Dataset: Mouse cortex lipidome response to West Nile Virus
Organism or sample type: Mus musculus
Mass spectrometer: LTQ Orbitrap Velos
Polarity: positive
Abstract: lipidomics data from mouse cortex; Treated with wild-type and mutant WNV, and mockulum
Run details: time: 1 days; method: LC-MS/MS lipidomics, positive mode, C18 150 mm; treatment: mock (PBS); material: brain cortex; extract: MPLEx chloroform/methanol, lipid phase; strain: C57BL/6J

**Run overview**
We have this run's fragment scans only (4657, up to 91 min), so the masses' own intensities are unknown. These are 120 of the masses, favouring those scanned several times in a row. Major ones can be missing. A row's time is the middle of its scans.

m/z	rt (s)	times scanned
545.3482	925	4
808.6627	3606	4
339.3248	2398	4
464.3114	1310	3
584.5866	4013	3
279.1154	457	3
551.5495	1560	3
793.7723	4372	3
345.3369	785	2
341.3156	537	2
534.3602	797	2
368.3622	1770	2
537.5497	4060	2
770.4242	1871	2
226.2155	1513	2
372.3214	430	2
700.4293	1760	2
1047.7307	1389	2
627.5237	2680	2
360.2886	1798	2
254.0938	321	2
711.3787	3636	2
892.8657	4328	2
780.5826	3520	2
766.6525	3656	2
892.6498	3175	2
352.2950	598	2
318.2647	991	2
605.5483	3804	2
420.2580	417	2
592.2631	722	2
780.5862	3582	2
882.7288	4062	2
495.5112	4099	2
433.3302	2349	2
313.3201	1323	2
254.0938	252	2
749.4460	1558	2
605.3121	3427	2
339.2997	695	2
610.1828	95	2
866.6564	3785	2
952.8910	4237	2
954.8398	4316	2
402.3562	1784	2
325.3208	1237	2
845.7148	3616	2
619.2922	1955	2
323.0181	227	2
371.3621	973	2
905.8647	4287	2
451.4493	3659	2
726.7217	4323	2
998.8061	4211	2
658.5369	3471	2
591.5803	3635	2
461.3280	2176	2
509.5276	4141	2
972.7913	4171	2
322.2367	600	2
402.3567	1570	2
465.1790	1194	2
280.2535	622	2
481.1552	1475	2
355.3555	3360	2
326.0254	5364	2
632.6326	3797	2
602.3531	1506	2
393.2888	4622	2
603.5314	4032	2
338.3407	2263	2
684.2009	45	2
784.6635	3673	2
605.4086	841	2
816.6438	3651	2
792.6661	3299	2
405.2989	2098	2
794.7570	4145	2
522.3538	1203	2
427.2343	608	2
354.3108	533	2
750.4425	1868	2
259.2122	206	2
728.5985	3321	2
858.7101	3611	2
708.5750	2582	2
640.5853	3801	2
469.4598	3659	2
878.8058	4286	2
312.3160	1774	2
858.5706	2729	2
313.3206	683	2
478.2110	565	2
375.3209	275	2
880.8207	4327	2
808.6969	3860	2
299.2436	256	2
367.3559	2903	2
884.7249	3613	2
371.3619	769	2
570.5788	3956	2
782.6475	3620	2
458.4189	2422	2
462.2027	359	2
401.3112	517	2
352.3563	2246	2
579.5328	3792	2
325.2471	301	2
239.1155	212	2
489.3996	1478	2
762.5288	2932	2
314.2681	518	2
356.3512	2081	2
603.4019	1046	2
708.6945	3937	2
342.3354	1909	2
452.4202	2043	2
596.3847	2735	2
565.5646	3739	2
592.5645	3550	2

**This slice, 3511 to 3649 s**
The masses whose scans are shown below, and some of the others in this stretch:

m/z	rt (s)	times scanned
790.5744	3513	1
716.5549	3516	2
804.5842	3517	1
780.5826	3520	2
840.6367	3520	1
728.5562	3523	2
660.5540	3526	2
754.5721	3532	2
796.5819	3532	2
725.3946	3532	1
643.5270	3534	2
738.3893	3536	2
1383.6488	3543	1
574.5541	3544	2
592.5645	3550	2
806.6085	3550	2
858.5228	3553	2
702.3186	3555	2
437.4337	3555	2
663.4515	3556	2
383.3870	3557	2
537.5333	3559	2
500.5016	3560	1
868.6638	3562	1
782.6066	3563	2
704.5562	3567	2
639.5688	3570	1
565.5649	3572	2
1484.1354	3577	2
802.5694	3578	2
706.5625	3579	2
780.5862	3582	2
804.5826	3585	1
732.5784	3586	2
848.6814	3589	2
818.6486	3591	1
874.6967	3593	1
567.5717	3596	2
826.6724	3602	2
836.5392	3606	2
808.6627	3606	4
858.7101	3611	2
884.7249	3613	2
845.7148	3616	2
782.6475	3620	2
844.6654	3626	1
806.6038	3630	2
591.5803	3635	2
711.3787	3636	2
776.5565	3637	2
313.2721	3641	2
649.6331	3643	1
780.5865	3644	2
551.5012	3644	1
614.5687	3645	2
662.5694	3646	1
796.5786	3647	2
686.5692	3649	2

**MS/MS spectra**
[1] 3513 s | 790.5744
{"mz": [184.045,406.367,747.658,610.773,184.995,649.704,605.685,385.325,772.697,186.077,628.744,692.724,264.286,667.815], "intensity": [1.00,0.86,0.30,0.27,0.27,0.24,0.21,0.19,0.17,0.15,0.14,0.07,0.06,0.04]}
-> Tentative composition C46H81NO7P+. This scan alone may not settle the call.

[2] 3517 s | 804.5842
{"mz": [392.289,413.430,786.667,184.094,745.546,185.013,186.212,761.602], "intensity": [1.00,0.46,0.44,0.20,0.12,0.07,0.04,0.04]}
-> Tentative composition C47H83NO7P+. This scan alone may not settle the call.

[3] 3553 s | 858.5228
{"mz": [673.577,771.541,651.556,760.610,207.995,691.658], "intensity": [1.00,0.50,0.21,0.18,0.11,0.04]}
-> Ion C46H78NNaO10P+, likely [M+Na]+ of C46H78NO10P; structure open. This scan alone may not settle the call.

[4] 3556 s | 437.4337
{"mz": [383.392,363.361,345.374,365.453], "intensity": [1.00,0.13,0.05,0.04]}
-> Tentative composition C29H57O2+. This ion alone may not settle the call.

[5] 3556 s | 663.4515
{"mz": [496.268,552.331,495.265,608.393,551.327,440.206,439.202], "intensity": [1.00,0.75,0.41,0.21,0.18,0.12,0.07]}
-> Peaks explained: 551.327 C34H48O4P+, 495.265 C30H40O4P+, 439.202 C26H32O4P+. [M+H]+ of C42H63O4P, probably Tris(2,4-di-tert-butylphenyl)phosphate, CC(C)(C)c1ccc(OP(=O)(Oc2ccc(C(C)(C)C)cc2C(C)(C)C)Oc2ccc(C(C)(C)C)cc2C(C)(C)C)c(C(C)(C)C)c1. Some main peaks are unassigned, so the spectrum may be mixed.

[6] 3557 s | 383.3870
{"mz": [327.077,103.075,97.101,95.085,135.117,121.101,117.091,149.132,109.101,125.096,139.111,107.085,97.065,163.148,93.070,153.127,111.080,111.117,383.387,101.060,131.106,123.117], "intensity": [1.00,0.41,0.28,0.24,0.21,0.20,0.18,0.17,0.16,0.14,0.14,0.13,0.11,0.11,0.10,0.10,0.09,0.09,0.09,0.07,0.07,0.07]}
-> Fragment formulas: 135.117 C10H15+, 121.101 C9H13+, 117.091 C6H13O2+, 103.075 C5H11O2+, 97.101 C7H13+, 95.085 C7H11+. Ion C25H51O2+, likely [M+H]+ of C25H50O2; structure open.
Ranked candidates for C25H50O2 [M+H]+: 38% Methyl tetracosanoate, CCCCCCCCCCCCCCCCCCCCCCCC(=O)OC; 62% not listed

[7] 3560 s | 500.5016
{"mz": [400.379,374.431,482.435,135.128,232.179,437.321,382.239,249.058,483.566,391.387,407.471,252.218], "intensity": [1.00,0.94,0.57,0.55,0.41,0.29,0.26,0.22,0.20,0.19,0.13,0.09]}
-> Tentative composition C31H66NO3+.

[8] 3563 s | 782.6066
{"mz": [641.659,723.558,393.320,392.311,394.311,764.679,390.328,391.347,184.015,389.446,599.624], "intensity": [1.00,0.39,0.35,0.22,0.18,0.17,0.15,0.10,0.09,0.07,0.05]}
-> Tentative composition C45H85NO7P+. This scan alone may not settle the call.

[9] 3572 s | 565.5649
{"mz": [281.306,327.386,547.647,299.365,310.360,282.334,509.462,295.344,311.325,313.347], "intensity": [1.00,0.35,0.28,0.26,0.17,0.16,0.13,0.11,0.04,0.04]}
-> The ion is C36H73N2O2+. This scan alone may not settle the call.

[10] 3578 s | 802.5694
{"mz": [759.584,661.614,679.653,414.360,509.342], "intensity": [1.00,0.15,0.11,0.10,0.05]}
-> The ion is C45H82NNaO7P+. This ion alone may not settle the call. Some main peaks are unassigned, so the spectrum may be mixed.

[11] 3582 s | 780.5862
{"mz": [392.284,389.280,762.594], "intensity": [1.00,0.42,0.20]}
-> Tentative composition C45H83NO7P+.

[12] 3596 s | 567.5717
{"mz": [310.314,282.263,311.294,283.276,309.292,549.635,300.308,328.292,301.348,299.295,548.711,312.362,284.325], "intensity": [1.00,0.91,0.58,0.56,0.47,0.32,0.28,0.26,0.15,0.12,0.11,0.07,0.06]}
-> Tentative composition C36H73N2O2+. What was isolated is the M+2 isotope of that ion.

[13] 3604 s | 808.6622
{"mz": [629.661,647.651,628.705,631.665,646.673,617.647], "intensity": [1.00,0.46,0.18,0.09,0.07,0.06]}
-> The ion is C48H90NO8+. Class: Sphingolipids. This scan alone may not settle the call.

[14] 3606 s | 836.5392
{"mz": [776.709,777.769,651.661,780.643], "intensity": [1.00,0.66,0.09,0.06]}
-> The ion is C46H79NO10P+. This scan alone may not settle the call. Some main peaks are unassigned, so the spectrum may be mixed.

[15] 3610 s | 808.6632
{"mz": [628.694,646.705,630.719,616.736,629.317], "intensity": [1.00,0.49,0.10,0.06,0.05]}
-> The ion is C48H90NO8+. This scan alone may not settle the call.

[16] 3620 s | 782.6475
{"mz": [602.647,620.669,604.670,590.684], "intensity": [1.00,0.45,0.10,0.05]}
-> Tentative composition C46H88NO8+. This scan alone may not settle the call.

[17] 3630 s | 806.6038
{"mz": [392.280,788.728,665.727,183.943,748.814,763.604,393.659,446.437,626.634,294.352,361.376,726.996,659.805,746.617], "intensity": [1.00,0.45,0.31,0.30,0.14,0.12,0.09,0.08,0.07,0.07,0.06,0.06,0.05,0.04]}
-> Fragments: 446.437 C30H56NO+, 392.280 C23H38NO4+. Tentatively the lipid PE 42:4 (C47H86NO8P, [M+H-H2O]+).

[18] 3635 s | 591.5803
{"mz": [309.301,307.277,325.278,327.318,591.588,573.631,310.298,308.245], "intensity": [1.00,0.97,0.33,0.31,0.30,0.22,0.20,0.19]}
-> The ion is C38H75N2O2+. This scan alone may not settle the call.

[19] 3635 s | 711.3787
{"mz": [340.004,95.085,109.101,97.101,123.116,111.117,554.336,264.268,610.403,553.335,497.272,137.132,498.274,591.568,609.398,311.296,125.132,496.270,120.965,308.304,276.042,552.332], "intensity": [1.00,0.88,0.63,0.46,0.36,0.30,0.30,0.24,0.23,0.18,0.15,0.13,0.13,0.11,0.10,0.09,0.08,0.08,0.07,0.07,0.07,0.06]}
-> By mass alone: 123.116 C9H15+, 111.117 C8H15+, 109.101 C8H13+, 97.101 C7H13+, 95.085 C7H11+. No confident formula. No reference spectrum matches.

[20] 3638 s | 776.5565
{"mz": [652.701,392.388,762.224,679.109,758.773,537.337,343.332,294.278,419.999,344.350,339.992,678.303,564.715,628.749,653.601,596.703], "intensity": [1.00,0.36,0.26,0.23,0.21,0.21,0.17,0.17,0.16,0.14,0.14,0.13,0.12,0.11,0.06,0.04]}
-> Fragment formulas: 392.388 C26H50NO+, 294.278 C19H36NO+. Tentative composition C45H79NO7P+.

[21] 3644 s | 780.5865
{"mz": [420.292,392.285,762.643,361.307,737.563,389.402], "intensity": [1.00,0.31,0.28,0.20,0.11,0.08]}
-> Tentative composition C45H83NO7P+. This scan alone may not settle the call.

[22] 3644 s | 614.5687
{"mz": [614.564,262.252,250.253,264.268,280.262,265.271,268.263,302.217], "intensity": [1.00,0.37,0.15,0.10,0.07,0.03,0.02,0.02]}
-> Tentative formulas, best first: C37H76NO5+, score 0.86. Under C37H76NO5+: peaks explained: 280.262 C18H34NO+, 268.263 C17H34NO+, 264.268 C18H34N+, 262.252 C18H32N+, 250.253 C17H32N+. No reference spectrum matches.

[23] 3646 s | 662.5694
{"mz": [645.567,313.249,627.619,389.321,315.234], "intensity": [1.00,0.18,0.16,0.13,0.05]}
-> Tentative composition C41H76NO5+.

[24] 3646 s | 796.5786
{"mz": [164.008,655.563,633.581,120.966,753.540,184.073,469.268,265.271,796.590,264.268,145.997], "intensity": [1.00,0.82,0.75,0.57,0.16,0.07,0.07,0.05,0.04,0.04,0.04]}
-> Losses from the precursor: C2H8NO4P to 655.563. Assigned ions: 753.540 C41H79NaO8P+, 655.563 C41H76NaO4+, 469.268 C23H43NaO6P+, 264.268 C18H34N+, 164.008 C2H8NNaO4P+, 145.997 C2H6NNaO3P+. Tentative composition C43H84NNaO8P+.

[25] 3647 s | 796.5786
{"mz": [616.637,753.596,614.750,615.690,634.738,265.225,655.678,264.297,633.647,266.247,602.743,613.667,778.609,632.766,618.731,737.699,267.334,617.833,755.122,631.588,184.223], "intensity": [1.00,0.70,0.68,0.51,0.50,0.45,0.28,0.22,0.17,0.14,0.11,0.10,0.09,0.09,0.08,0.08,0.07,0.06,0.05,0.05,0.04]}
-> Tentative composition C43H84NNaO8P+. This scan alone may not settle the call. Some main peaks are unassigned, so the spectrum may be mixed.

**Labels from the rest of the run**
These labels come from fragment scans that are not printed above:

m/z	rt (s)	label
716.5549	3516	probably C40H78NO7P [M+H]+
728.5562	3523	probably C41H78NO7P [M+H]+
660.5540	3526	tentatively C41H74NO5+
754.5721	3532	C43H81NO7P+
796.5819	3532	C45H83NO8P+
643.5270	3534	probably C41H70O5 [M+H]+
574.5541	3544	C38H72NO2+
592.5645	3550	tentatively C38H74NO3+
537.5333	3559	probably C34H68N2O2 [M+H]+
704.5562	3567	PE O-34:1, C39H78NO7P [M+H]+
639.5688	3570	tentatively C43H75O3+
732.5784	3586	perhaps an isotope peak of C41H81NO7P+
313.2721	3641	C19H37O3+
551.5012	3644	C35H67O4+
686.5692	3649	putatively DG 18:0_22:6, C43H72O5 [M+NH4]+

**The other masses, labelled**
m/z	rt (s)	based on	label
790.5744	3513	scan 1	tentatively C46H81NO7P+
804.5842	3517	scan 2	tentatively C47H83NO7P+
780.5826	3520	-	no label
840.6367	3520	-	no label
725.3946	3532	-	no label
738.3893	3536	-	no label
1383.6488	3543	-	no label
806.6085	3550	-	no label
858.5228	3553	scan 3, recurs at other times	probably C46H78NO10P [M+Na]+ (perhaps background, or a peak's tail)
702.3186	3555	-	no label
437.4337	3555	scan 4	tentatively C29H57O2+
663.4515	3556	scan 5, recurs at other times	likely Tris(2,4-di-tert-butylphenyl)phosphate, C42H63O4P [M+H]+ (the spectrum may be mixed), usually a lab contaminant (perhaps background, or a peak's tail)
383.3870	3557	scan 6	probably C25H50O2 [M+H]+
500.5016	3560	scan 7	tentatively C31H66NO3+
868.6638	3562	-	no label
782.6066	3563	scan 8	tentatively C45H85NO7P+
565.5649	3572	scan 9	probably C36H73N2O2+
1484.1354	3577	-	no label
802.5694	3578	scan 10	probably C45H82NNaO7P+ (the spectrum may be mixed)
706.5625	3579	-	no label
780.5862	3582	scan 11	tentatively C45H83NO7P+
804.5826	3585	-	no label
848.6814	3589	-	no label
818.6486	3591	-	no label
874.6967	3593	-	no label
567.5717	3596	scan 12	perhaps an isotope peak of C36H73N2O2+
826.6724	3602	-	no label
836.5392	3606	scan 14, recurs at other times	probably C46H79NO10P+ (the spectrum may be mixed) (perhaps background, or a peak's tail)
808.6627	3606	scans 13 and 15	probably C48H90NO8+
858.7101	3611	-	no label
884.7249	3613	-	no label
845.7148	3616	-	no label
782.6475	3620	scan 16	tentatively C46H88NO8+
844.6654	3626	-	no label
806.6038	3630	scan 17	tentatively PE 42:4, C47H86NO8P [M+H-H2O]+
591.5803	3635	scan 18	probably C38H75N2O2+
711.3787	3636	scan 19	no label
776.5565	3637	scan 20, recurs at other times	tentatively C45H79NO7P+ (perhaps background, or a peak's tail)
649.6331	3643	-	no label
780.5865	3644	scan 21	tentatively C45H83NO7P+
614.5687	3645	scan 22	no label
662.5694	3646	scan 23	tentatively C41H76NO5+
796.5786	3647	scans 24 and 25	tentatively C43H84NNaO8P+